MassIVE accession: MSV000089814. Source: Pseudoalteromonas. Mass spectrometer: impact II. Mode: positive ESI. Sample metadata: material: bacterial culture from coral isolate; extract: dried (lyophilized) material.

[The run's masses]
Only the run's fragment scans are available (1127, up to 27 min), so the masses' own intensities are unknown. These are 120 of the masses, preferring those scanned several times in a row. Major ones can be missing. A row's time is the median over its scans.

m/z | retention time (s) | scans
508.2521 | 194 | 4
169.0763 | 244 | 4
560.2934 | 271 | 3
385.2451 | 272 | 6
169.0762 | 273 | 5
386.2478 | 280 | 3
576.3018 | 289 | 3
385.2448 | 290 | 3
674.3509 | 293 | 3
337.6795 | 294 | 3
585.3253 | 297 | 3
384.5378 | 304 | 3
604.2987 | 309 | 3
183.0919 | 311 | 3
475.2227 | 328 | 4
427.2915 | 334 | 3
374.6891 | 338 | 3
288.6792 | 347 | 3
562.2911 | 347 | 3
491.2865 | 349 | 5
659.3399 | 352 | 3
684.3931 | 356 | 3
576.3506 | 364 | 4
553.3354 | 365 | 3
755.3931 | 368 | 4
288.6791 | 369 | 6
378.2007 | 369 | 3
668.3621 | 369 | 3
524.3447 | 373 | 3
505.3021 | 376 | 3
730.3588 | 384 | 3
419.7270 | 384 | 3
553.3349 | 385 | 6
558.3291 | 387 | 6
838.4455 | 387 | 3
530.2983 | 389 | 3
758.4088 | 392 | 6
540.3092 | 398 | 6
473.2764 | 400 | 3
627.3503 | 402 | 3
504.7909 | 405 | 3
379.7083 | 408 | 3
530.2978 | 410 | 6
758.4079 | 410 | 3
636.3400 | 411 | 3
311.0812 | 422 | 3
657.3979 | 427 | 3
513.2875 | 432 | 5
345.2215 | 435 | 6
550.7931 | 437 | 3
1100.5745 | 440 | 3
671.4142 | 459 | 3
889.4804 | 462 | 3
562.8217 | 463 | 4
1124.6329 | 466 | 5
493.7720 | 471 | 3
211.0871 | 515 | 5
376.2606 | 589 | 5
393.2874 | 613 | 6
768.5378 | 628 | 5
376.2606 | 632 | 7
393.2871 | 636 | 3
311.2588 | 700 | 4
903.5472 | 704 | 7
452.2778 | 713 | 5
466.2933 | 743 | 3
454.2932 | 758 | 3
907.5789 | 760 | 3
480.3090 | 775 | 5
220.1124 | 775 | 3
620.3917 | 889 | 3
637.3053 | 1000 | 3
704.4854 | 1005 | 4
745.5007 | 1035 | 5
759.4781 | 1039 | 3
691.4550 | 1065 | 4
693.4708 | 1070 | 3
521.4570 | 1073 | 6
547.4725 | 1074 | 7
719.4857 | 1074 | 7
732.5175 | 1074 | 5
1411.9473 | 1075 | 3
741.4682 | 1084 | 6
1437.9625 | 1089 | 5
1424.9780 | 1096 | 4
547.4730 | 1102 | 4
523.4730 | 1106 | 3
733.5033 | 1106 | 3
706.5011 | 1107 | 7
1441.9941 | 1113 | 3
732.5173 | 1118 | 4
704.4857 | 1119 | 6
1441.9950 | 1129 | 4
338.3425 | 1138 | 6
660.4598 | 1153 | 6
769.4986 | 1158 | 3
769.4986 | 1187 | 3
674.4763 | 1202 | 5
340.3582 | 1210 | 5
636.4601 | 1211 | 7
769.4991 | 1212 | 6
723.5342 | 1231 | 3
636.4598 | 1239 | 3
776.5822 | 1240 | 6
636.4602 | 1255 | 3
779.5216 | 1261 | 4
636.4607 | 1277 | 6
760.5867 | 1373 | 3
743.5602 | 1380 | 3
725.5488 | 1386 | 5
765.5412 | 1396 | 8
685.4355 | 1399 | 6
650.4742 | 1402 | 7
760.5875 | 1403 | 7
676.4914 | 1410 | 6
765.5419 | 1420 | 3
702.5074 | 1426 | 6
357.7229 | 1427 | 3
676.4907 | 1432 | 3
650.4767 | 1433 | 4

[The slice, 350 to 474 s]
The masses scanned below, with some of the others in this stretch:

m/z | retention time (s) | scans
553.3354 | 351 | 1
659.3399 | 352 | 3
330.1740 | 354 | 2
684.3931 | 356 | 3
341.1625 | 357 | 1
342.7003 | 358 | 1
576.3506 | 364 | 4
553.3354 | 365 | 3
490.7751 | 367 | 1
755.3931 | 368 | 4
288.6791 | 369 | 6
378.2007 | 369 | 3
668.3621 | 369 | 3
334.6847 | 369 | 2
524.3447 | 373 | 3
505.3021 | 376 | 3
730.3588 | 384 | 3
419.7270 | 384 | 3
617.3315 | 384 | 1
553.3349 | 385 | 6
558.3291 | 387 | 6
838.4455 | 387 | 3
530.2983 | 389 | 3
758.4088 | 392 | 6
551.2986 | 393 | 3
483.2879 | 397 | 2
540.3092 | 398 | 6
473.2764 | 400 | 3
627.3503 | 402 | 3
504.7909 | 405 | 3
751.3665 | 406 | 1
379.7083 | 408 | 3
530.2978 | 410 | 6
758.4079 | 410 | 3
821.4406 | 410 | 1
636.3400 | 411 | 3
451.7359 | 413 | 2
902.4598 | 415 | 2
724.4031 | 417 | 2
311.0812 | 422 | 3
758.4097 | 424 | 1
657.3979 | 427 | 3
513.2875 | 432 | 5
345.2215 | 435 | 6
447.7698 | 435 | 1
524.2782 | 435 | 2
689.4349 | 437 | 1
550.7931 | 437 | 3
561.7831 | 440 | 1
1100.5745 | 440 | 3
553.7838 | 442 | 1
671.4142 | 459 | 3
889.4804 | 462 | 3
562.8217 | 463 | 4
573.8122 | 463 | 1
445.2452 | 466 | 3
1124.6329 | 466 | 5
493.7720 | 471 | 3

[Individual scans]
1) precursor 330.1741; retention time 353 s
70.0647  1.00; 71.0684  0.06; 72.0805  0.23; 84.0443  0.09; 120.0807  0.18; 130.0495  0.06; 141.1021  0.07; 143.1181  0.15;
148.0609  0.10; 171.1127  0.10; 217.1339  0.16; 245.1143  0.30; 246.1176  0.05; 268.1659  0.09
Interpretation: Fragments with one fitting formula: 171.1127 C8H15N2O2+, 143.1181 C7H15N2O+, 141.1021 C7H13N2O+, 130.0495 C5H8NO3+, 120.0807 C8H10N+, 84.0443 C4H6NO+, 72.0805 C4H10N+, 70.0647 C4H8N+.

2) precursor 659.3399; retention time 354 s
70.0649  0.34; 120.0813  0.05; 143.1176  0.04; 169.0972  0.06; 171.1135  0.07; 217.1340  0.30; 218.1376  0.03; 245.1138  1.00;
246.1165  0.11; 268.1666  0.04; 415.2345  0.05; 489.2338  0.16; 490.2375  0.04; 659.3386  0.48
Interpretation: Likely CC(NC(=O)C(N)C(C)C)C(=O)N1CCCC1C(=O)NC(Cc1ccccc1)C(=O)N1CCCC1C(=O)NC(CCC(=O)O)C(=O)O or a close isomer (C32H46N6O9, [M+H]+). Estimated probability 0.73.
Annotated peaks: 70.0649 = C4H8N+; 120.0813 = C8H10N+; 169.0972 = C8H13N2O2+; 171.1135 = C8H15N2O2+; 217.1340 = C13H17N2O+; 489.2338 = C24H33N4O7+; 659.3386 = precursor

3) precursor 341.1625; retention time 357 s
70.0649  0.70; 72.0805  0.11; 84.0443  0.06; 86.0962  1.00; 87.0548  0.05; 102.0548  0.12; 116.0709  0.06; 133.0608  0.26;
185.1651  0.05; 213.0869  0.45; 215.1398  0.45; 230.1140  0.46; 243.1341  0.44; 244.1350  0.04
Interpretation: Fragments with one fitting formula: 116.0709 C5H10NO2+, 102.0548 C4H8NO2+, 86.0962 C5H12N+, 84.0443 C4H6NO+, 72.0805 C4H10N+, 70.0649 C4H8N+.

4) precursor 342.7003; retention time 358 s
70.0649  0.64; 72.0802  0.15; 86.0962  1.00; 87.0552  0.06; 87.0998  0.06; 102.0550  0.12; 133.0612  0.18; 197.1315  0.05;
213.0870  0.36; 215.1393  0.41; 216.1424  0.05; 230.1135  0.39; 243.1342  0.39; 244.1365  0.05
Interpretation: Fragments with one fitting formula: 102.0550 C4H8NO2+, 87.0552 C3H7N2O+, 86.0962 C5H12N+, 72.0802 C4H10N+, 70.0649 C4H8N+.

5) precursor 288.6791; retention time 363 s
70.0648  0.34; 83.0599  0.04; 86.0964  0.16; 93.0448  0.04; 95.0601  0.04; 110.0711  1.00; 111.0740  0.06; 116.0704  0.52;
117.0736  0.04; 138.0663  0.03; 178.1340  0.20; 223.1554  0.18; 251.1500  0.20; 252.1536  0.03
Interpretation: Fragments with one fitting formula: 86.0964 C5H12N+, 70.0648 C4H8N+.

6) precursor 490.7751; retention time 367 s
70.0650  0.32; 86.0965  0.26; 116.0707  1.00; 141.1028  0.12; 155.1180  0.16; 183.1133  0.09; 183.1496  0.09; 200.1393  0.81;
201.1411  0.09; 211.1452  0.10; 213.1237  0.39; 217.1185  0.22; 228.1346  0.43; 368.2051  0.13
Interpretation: Fragments with one fitting formula: 155.1180 C8H15N2O+, 141.1028 C7H13N2O+, 116.0707 C5H10NO2+, 86.0965 C5H12N+, 70.0650 C4H8N+.

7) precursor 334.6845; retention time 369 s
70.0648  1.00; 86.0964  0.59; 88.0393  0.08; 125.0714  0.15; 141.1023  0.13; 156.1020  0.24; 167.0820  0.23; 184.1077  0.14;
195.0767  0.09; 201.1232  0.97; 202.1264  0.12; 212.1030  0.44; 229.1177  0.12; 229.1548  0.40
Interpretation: Fragments with one fitting formula: 125.0714 C6H9N2O+, 88.0393 C3H6NO2+, 86.0964 C5H12N+, 70.0648 C4H8N+.

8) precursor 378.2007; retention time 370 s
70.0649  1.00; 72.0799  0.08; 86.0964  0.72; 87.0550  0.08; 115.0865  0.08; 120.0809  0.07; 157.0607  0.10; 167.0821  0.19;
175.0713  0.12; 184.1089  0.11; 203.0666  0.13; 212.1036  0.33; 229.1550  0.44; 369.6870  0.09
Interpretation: Tentative formulas, best first: C17H29N3NaO5+, score 0.08. Fragments with one fitting formula: 157.0607 C6H9N2O3+, 120.0809 C8H10N+, 115.0865 C5H11N2O+, 87.0550 C3H7N2O+, 86.0964 C5H12N+, 70.0649 C4H8N+.

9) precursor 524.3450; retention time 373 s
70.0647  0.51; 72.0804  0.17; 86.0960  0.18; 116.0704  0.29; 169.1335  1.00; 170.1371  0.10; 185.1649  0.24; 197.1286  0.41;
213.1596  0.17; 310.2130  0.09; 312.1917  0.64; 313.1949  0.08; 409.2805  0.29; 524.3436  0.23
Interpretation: Tentatively CC(C)CC(NC(=O)C(N)C(C)C)C(=O)N1CCCC1C(=O)NC(C(=O)N1CCCC1C(=O)O)C(C)C or a related isomer (C26H45N5O6, [M+H]+). Estimated probability 0.60.
Annotated peaks: 70.0647 = C4H8N+; 72.0804 = C4H10N+; 86.0960 = C5H12N+; 116.0704 = C5H10NO2+; 169.1335 = C9H17N2O+; 185.1649 = C10H21N2O+; 197.1286 = C10H17N2O2+; 213.1596 = C11H21N2O2+; 310.2130 = C16H28N3O3+; 312.1917 = C15H26N3O4+; 409.2805 = C21H37N4O4+; 524.3436 = precursor

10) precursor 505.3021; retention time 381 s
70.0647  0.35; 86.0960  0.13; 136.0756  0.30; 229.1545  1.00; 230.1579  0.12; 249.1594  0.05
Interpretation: Tentatively CCC(C)C(NC(=O)C1CCCN1C(=O)C(NC(=O)C(N)Cc1ccc(O)cc1)C(C)CC)C(=O)O or a related isomer (C26H40N4O6, [M+H]+). Estimated probability 0.53.
Annotated peaks: 70.0647 = C4H8N+; 86.0960 = C5H12N+; 136.0756 = C8H10NO+; 229.1545 = C11H21N2O3+; 249.1594 = C14H21N2O2+

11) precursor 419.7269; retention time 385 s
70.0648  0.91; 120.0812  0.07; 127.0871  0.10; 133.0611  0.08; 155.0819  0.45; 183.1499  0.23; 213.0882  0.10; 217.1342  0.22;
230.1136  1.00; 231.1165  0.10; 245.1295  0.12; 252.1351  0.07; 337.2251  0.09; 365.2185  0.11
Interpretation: Fragments with one fitting formula: 155.0819 C7H11N2O2+, 127.0871 C6H11N2O+, 120.0812 C8H10N+, 70.0648 C4H8N+.

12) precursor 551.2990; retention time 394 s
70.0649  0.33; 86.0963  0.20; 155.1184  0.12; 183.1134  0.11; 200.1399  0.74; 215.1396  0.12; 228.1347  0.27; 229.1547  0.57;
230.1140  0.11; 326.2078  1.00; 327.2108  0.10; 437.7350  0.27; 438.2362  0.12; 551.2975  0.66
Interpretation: Fragments with one fitting formula: 155.1184 C8H15N2O+, 86.0963 C5H12N+, 70.0649 C4H8N+.

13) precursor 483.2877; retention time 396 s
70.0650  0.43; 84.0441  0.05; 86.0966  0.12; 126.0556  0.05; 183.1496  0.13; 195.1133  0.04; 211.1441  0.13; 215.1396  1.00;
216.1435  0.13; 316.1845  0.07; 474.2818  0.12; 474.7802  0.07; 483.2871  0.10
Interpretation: Fragments with one fitting formula: 86.0966 C5H12N+, 84.0441 C4H6NO+, 70.0650 C4H8N+.

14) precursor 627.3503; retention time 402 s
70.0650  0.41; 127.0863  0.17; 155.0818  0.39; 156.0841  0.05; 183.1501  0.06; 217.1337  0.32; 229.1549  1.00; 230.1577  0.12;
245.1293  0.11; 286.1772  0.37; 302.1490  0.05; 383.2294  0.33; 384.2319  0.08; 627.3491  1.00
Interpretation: Likely Isoleucine, L-prolyl-phenylalanyl-prolylglycyl-prolyl-, CCC(C)C(NC(=O)C1CCCN1C(=O)CNC(=O)C1CCCN1C(=O)C(Cc1ccccc1)NC(=O)C1CCCN1)C(=O)O or a close isomer (C32H46N6O7, [M+H]+). Estimated probability 0.70.
Annotated peaks: 70.0650 = C4H8N+; 127.0863 = C6H11N2O+; 155.0818 = C7H11N2O2+; 183.1501 = C10H19N2O+; 217.1337 = C13H17N2O+; 229.1549 = C11H21N2O3+; 245.1293 = C14H17N2O2+; 286.1772 = C13H24N3O4+; 383.2294 = C18H31N4O5+; 627.3491 = precursor

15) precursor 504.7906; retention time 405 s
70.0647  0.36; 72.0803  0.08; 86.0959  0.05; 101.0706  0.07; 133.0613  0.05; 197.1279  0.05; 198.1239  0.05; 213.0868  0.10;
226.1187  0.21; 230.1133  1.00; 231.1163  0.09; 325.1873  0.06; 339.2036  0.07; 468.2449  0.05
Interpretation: Fragments with one fitting formula: 101.0706 C4H9N2O+, 72.0803 C4H10N+, 70.0647 C4H8N+.

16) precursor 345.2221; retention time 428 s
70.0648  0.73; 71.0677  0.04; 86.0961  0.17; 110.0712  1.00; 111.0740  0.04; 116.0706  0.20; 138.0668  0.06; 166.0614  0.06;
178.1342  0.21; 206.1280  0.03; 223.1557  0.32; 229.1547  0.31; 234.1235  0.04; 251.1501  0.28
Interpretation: Fragments with one fitting formula: 116.0706 C5H10NO2+, 110.0712 C5H8N3+, 86.0961 C5H12N+, 70.0648 C4H8N+.

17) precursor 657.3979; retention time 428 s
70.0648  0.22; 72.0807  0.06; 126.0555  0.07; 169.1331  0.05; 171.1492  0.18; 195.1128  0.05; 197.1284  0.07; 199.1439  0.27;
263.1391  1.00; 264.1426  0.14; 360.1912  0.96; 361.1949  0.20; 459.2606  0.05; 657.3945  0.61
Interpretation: Likely CC(C)C(N)C(=O)NC(C(=O)NC(C(=O)N1CCCC1C(=O)N1CCCC1C(=O)NC(Cc1ccccc1)C(=O)O)C(C)C)C(C)C or a close isomer (C34H52N6O7, [M+H]+). Estimated probability 0.71. Class: Polypeptides.
Annotated peaks: 70.0648 = C4H8N+; 72.0807 = C4H10N+; 126.0555 = C6H8NO2+; 169.1331 = C9H17N2O+; 171.1492 = C9H19N2O+; 195.1128 = C10H15N2O2+; 197.1284 = C10H17N2O2+; 199.1439 = C10H19N2O2+; 263.1391 = C14H19N2O3+; 360.1912 = C19H26N3O4+; 459.2606 = C24H35N4O5+; 657.3945 = precursor

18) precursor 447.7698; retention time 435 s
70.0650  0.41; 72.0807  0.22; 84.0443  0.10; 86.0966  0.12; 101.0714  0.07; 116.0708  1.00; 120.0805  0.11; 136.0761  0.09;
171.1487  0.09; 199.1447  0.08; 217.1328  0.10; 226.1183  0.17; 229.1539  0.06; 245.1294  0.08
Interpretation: Fragments with one fitting formula: 136.0761 C8H10NO+, 120.0805 C8H10N+, 116.0708 C5H10NO2+, 101.0714 C4H9N2O+, 86.0966 C5H12N+, 84.0443 C4H6NO+, 72.0807 C4H10N+, 70.0650 C4H8N+.

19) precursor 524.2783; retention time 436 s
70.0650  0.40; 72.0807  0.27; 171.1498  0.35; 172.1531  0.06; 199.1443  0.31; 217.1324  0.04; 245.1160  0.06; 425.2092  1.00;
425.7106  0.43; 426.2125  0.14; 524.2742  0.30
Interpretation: Fragments with one fitting formula: 171.1498 C9H19N2O+, 72.0807 C4H10N+, 70.0650 C4H8N+.

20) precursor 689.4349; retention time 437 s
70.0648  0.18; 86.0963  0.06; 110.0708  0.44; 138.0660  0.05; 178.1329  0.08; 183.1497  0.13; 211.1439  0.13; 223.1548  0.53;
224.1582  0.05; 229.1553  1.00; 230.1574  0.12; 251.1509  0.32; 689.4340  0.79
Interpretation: Tentatively CC(C)CC(NC(=O)C1CCCN1C(=O)C(CC(C)C)NC(=O)C1CCCN1C(=O)C(CC(C)C)NC(=O)C(N)Cc1cnc[nH]1)C(=O)O or a related isomer (C34H56N8O7, [M+H]+). Estimated probability 0.51.
Ranked candidates for C34H56N8O7 [M+H]+: CC(C)CC(NC(=O)C1CCCN1C(=O)C(CC(C)C)NC(=O)C1CCCN1C(=O)C(CC(C)C)NC(=O)C(N)Cc1cnc[nH]1)C(=O)O: 0.31; CC(C)CC(N)C(=O)NC(Cc1cnc[nH]1)C(=O)NC(CC(C)C)C(=O)N1CCCC1C(=O)NC(CC(C)C)C(=O)N1CCCC1C(=O)O: 0.04; none of these: 0.65
Annotated peaks: 70.0648 = C4H8N+; 86.0963 = C5H12N+; 110.0708 = C5H8N3+; 138.0660 = C6H8N3O+; 183.1497 = C10H19N2O+; 211.1439 = C11H19N2O2+; 229.1553 = C11H21N2O3+; 251.1509 = C12H19N4O2+; 689.4340 = precursor

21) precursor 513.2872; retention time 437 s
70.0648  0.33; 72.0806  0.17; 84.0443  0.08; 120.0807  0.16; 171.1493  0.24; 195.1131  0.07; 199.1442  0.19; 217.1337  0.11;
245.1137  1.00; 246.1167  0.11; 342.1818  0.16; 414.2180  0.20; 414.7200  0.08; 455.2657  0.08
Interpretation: Fragments with one fitting formula: 171.1493 C9H19N2O+, 120.0807 C8H10N+, 84.0443 C4H6NO+, 72.0806 C4H10N+, 70.0648 C4H8N+.

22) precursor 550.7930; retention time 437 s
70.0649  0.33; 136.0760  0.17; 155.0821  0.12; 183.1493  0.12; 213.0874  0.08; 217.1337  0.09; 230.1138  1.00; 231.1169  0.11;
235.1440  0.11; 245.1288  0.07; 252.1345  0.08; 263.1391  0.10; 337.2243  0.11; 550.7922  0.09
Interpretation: Fragments with one fitting formula: 136.0760 C8H10NO+, 70.0649 C4H8N+.

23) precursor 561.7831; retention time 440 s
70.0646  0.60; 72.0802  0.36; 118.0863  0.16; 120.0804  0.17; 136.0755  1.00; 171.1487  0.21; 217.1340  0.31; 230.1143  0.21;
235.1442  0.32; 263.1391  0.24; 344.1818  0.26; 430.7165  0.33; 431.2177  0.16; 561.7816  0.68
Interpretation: Fragments with one fitting formula: 136.0755 C8H10NO+, 120.0804 C8H10N+, 118.0863 C5H12NO2+, 72.0802 C4H10N+, 70.0646 C4H8N+.

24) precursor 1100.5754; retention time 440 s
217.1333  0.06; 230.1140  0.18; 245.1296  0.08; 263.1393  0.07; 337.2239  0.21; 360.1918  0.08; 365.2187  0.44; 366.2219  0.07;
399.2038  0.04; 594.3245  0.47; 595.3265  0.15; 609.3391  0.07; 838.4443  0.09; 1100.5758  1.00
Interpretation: The ion is C55H78N11O13+. Estimated probability 0.98.
Annotated peaks: 217.1333 = C13H17N2O+; 245.1296 = C14H17N2O2+; 263.1393 = C14H19N2O3+; 337.2239 = C17H29N4O3+; 1100.5758 = precursor

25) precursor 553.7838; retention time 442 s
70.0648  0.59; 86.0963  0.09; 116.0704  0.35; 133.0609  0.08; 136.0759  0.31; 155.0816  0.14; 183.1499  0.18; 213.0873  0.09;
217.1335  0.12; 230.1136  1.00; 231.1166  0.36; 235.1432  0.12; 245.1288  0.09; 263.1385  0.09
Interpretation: Fragments with one fitting formula: 155.0816 C7H11N2O2+, 136.0759 C8H10NO+, 116.0704 C5H10NO2+, 86.0963 C5H12N+, 70.0648 C4H8N+.

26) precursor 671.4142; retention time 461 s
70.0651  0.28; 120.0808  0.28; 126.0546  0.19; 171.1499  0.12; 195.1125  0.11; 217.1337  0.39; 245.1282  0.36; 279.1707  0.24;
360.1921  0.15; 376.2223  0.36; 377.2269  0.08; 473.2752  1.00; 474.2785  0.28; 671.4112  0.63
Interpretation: Tentatively CC(C)CC(NC(=O)C(Cc1ccccc1)NC(=O)C1CCCN1C(=O)C1CCCN1C(=O)C(NC(=O)C(N)C(C)C)C(C)C)C(=O)O or a related isomer (C35H54N6O7, [M+H]+). Estimated probability 0.57.
Annotated peaks: 70.0651 = C4H8N+; 120.0808 = C8H10N+; 126.0546 = C6H8NO2+; 171.1499 = C9H19N2O+; 195.1125 = C10H15N2O2+; 217.1337 = C13H17N2O+; 245.1282 = C14H17N2O2+; 279.1707 = C15H23N2O3+; 360.1921 = C19H26N3O4+; 376.2223 = C20H30N3O4+; 473.2752 = C25H37N4O5+; 671.4112 = precursor

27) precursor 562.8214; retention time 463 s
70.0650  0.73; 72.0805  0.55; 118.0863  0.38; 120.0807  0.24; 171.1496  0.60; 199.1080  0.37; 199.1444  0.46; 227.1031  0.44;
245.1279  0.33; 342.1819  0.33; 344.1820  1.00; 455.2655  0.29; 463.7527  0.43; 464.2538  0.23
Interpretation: Fragments with one fitting formula: 171.1496 C9H19N2O+, 120.0807 C8H10N+, 118.0863 C5H12NO2+, 72.0805 C4H10N+, 70.0650 C4H8N+.

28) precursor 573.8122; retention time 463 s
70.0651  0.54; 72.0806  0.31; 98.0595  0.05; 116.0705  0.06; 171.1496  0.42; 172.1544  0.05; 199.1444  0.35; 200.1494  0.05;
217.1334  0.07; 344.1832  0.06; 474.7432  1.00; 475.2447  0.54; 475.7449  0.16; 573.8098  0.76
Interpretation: Fragments with one fitting formula: 171.1496 C9H19N2O+, 116.0705 C5H10NO2+, 72.0806 C4H10N+, 70.0651 C4H8N+.

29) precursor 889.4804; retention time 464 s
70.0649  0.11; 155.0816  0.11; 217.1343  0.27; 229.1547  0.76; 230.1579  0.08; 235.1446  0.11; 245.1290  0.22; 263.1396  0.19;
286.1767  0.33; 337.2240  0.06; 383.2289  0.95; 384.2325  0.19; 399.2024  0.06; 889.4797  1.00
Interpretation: Tentatively CCC(C)C(NC(=O)C1CCCN1C(=O)CNC(=O)C1CCCN1C(=O)C(Cc1ccccc1)NC(=O)C1CCCN1C(=O)C(Cc1ccc(O)cc1)NC(=O)C(N)C(C)C)C(=O)O or a related isomer (C46H64N8O10, [M+H]+). Estimated probability 0.51.
Ranked candidates for C46H64N8O10 [M+H]+: CCC(C)C(NC(=O)C1CCCN1C(=O)CNC(=O)C1CCCN1C(=O)C(Cc1ccccc1)NC(=O)C1CCCN1C(=O)C(Cc1ccc(O)cc1)NC(=O)C(N)C(C)C)C(=O)O: 0.38; none of these: 0.62
Annotated peaks: 70.0649 = C4H8N+; 155.0816 = C7H11N2O2+; 217.1343 = C13H17N2O+; 229.1547 = C11H21N2O3+; 235.1446 = C13H19N2O2+; 245.1290 = C14H17N2O2+; 263.1396 = C14H19N2O3+; 337.2240 = C17H29N4O3+; 889.4797 = precursor

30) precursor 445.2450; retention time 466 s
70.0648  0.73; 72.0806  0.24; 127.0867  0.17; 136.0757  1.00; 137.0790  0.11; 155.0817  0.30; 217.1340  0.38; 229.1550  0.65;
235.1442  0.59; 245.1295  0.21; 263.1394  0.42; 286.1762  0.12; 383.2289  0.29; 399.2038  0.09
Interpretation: Tentative formulas, best first: C23H33N4O5+, score 0.29. Fragments with one fitting formula: 155.0817 C7H11N2O2+, 136.0757 C8H10NO+, 127.0867 C6H11N2O+, 72.0806 C4H10N+, 70.0648 C4H8N+.

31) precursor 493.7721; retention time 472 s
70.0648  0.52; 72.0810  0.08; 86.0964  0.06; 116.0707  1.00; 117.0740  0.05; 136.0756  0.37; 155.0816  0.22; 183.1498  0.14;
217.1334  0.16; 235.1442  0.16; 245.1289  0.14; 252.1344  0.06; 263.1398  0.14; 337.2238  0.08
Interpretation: Fragments with one fitting formula: 155.0816 C7H11N2O2+, 136.0756 C8H10NO+, 116.0707 C5H10NO2+, 86.0964 C5H12N+, 72.0810 C4H10N+, 70.0648 C4H8N+.

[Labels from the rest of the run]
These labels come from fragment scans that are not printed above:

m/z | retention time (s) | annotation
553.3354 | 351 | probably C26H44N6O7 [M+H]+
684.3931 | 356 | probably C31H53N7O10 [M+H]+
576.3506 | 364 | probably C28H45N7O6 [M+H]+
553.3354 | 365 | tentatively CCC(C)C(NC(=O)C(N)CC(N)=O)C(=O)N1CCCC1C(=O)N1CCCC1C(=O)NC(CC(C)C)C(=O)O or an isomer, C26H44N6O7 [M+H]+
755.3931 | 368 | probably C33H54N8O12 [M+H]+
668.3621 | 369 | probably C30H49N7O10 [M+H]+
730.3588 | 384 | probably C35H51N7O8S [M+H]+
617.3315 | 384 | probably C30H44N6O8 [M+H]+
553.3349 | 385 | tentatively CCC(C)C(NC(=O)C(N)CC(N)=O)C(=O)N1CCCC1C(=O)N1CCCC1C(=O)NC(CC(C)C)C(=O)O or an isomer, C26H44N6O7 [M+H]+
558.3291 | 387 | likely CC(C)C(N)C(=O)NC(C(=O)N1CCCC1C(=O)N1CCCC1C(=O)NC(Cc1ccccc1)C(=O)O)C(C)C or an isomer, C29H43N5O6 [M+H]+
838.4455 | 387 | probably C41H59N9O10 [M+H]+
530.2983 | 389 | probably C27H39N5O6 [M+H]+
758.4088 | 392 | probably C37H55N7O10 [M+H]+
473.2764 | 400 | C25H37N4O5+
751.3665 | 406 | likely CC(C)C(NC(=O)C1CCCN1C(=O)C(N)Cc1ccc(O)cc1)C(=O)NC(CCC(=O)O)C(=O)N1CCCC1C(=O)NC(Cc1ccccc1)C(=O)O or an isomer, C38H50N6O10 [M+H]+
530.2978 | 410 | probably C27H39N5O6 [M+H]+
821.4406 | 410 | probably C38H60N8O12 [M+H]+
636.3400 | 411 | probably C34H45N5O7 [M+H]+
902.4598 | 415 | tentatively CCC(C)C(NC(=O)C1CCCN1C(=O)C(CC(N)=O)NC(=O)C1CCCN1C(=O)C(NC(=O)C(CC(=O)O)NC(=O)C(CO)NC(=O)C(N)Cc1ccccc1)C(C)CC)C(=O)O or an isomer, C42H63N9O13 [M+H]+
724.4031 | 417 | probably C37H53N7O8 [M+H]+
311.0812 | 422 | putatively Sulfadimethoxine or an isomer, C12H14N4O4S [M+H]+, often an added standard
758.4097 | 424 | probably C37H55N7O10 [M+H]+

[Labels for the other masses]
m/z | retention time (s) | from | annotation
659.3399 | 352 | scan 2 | likely CC(NC(=O)C(N)C(C)C)C(=O)N1CCCC1C(=O)NC(Cc1ccccc1)C(=O)N1CCCC1C(=O)NC(CCC(=O)O)C(=O)O or an isomer, C32H46N6O9 [M+H]+
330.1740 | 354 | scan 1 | unknown
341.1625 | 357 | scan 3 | unknown
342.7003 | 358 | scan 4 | unknown
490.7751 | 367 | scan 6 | unknown
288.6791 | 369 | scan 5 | unknown
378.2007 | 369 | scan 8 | unknown
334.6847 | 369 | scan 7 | unknown
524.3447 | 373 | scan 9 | tentatively CC(C)CC(NC(=O)C(N)C(C)C)C(=O)N1CCCC1C(=O)NC(C(=O)N1CCCC1C(=O)O)C(C)C or an isomer, C26H45N5O6 [M+H]+
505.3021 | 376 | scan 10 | tentatively CCC(C)C(NC(=O)C1CCCN1C(=O)C(NC(=O)C(N)Cc1ccc(O)cc1)C(C)CC)C(=O)O or an isomer, C26H40N4O6 [M+H]+
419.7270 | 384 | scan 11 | unknown
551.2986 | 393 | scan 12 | unknown
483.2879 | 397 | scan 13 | unknown
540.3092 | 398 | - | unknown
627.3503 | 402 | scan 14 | likely Isoleucine, L-prolyl-phenylalanyl-prolylglycyl-prolyl- or an isomer, C32H46N6O7 [M+H]+
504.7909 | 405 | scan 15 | unknown
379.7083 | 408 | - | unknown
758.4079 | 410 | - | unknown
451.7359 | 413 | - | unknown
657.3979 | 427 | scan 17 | likely CC(C)C(N)C(=O)NC(C(=O)NC(C(=O)N1CCCC1C(=O)N1CCCC1C(=O)NC(Cc1ccccc1)C(=O)O)C(C)C)C(C)C or an isomer, C34H52N6O7 [M+H]+
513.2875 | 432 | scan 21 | unknown
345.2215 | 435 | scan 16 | unknown
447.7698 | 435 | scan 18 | unknown
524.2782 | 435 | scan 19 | unknown
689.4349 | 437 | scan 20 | tentatively CC(C)CC(NC(=O)C1CCCN1C(=O)C(CC(C)C)NC(=O)C1CCCN1C(=O)C(CC(C)C)NC(=O)C(N)Cc1cnc[nH]1)C(=O)O or an isomer, C34H56N8O7 [M+H]+
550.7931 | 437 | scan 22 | unknown
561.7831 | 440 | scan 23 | unknown
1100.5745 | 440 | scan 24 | C55H78N11O13+
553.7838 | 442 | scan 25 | unknown
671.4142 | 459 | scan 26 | tentatively CC(C)CC(NC(=O)C(Cc1ccccc1)NC(=O)C1CCCN1C(=O)C1CCCN1C(=O)C(NC(=O)C(N)C(C)C)C(C)C)C(=O)O or an isomer, C35H54N6O7 [M+H]+
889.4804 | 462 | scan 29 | tentatively CCC(C)C(NC(=O)C1CCCN1C(=O)CNC(=O)C1CCCN1C(=O)C(Cc1ccccc1)NC(=O)C1CCCN1C(=O)C(Cc1ccc(O)cc1)NC(=O)C(N)C(C)C)C(=O)O or an isomer, C46H64N8O10 [M+H]+
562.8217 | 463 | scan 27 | unknown
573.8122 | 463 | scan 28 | unknown
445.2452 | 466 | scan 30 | unknown
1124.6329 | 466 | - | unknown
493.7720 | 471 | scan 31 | unknown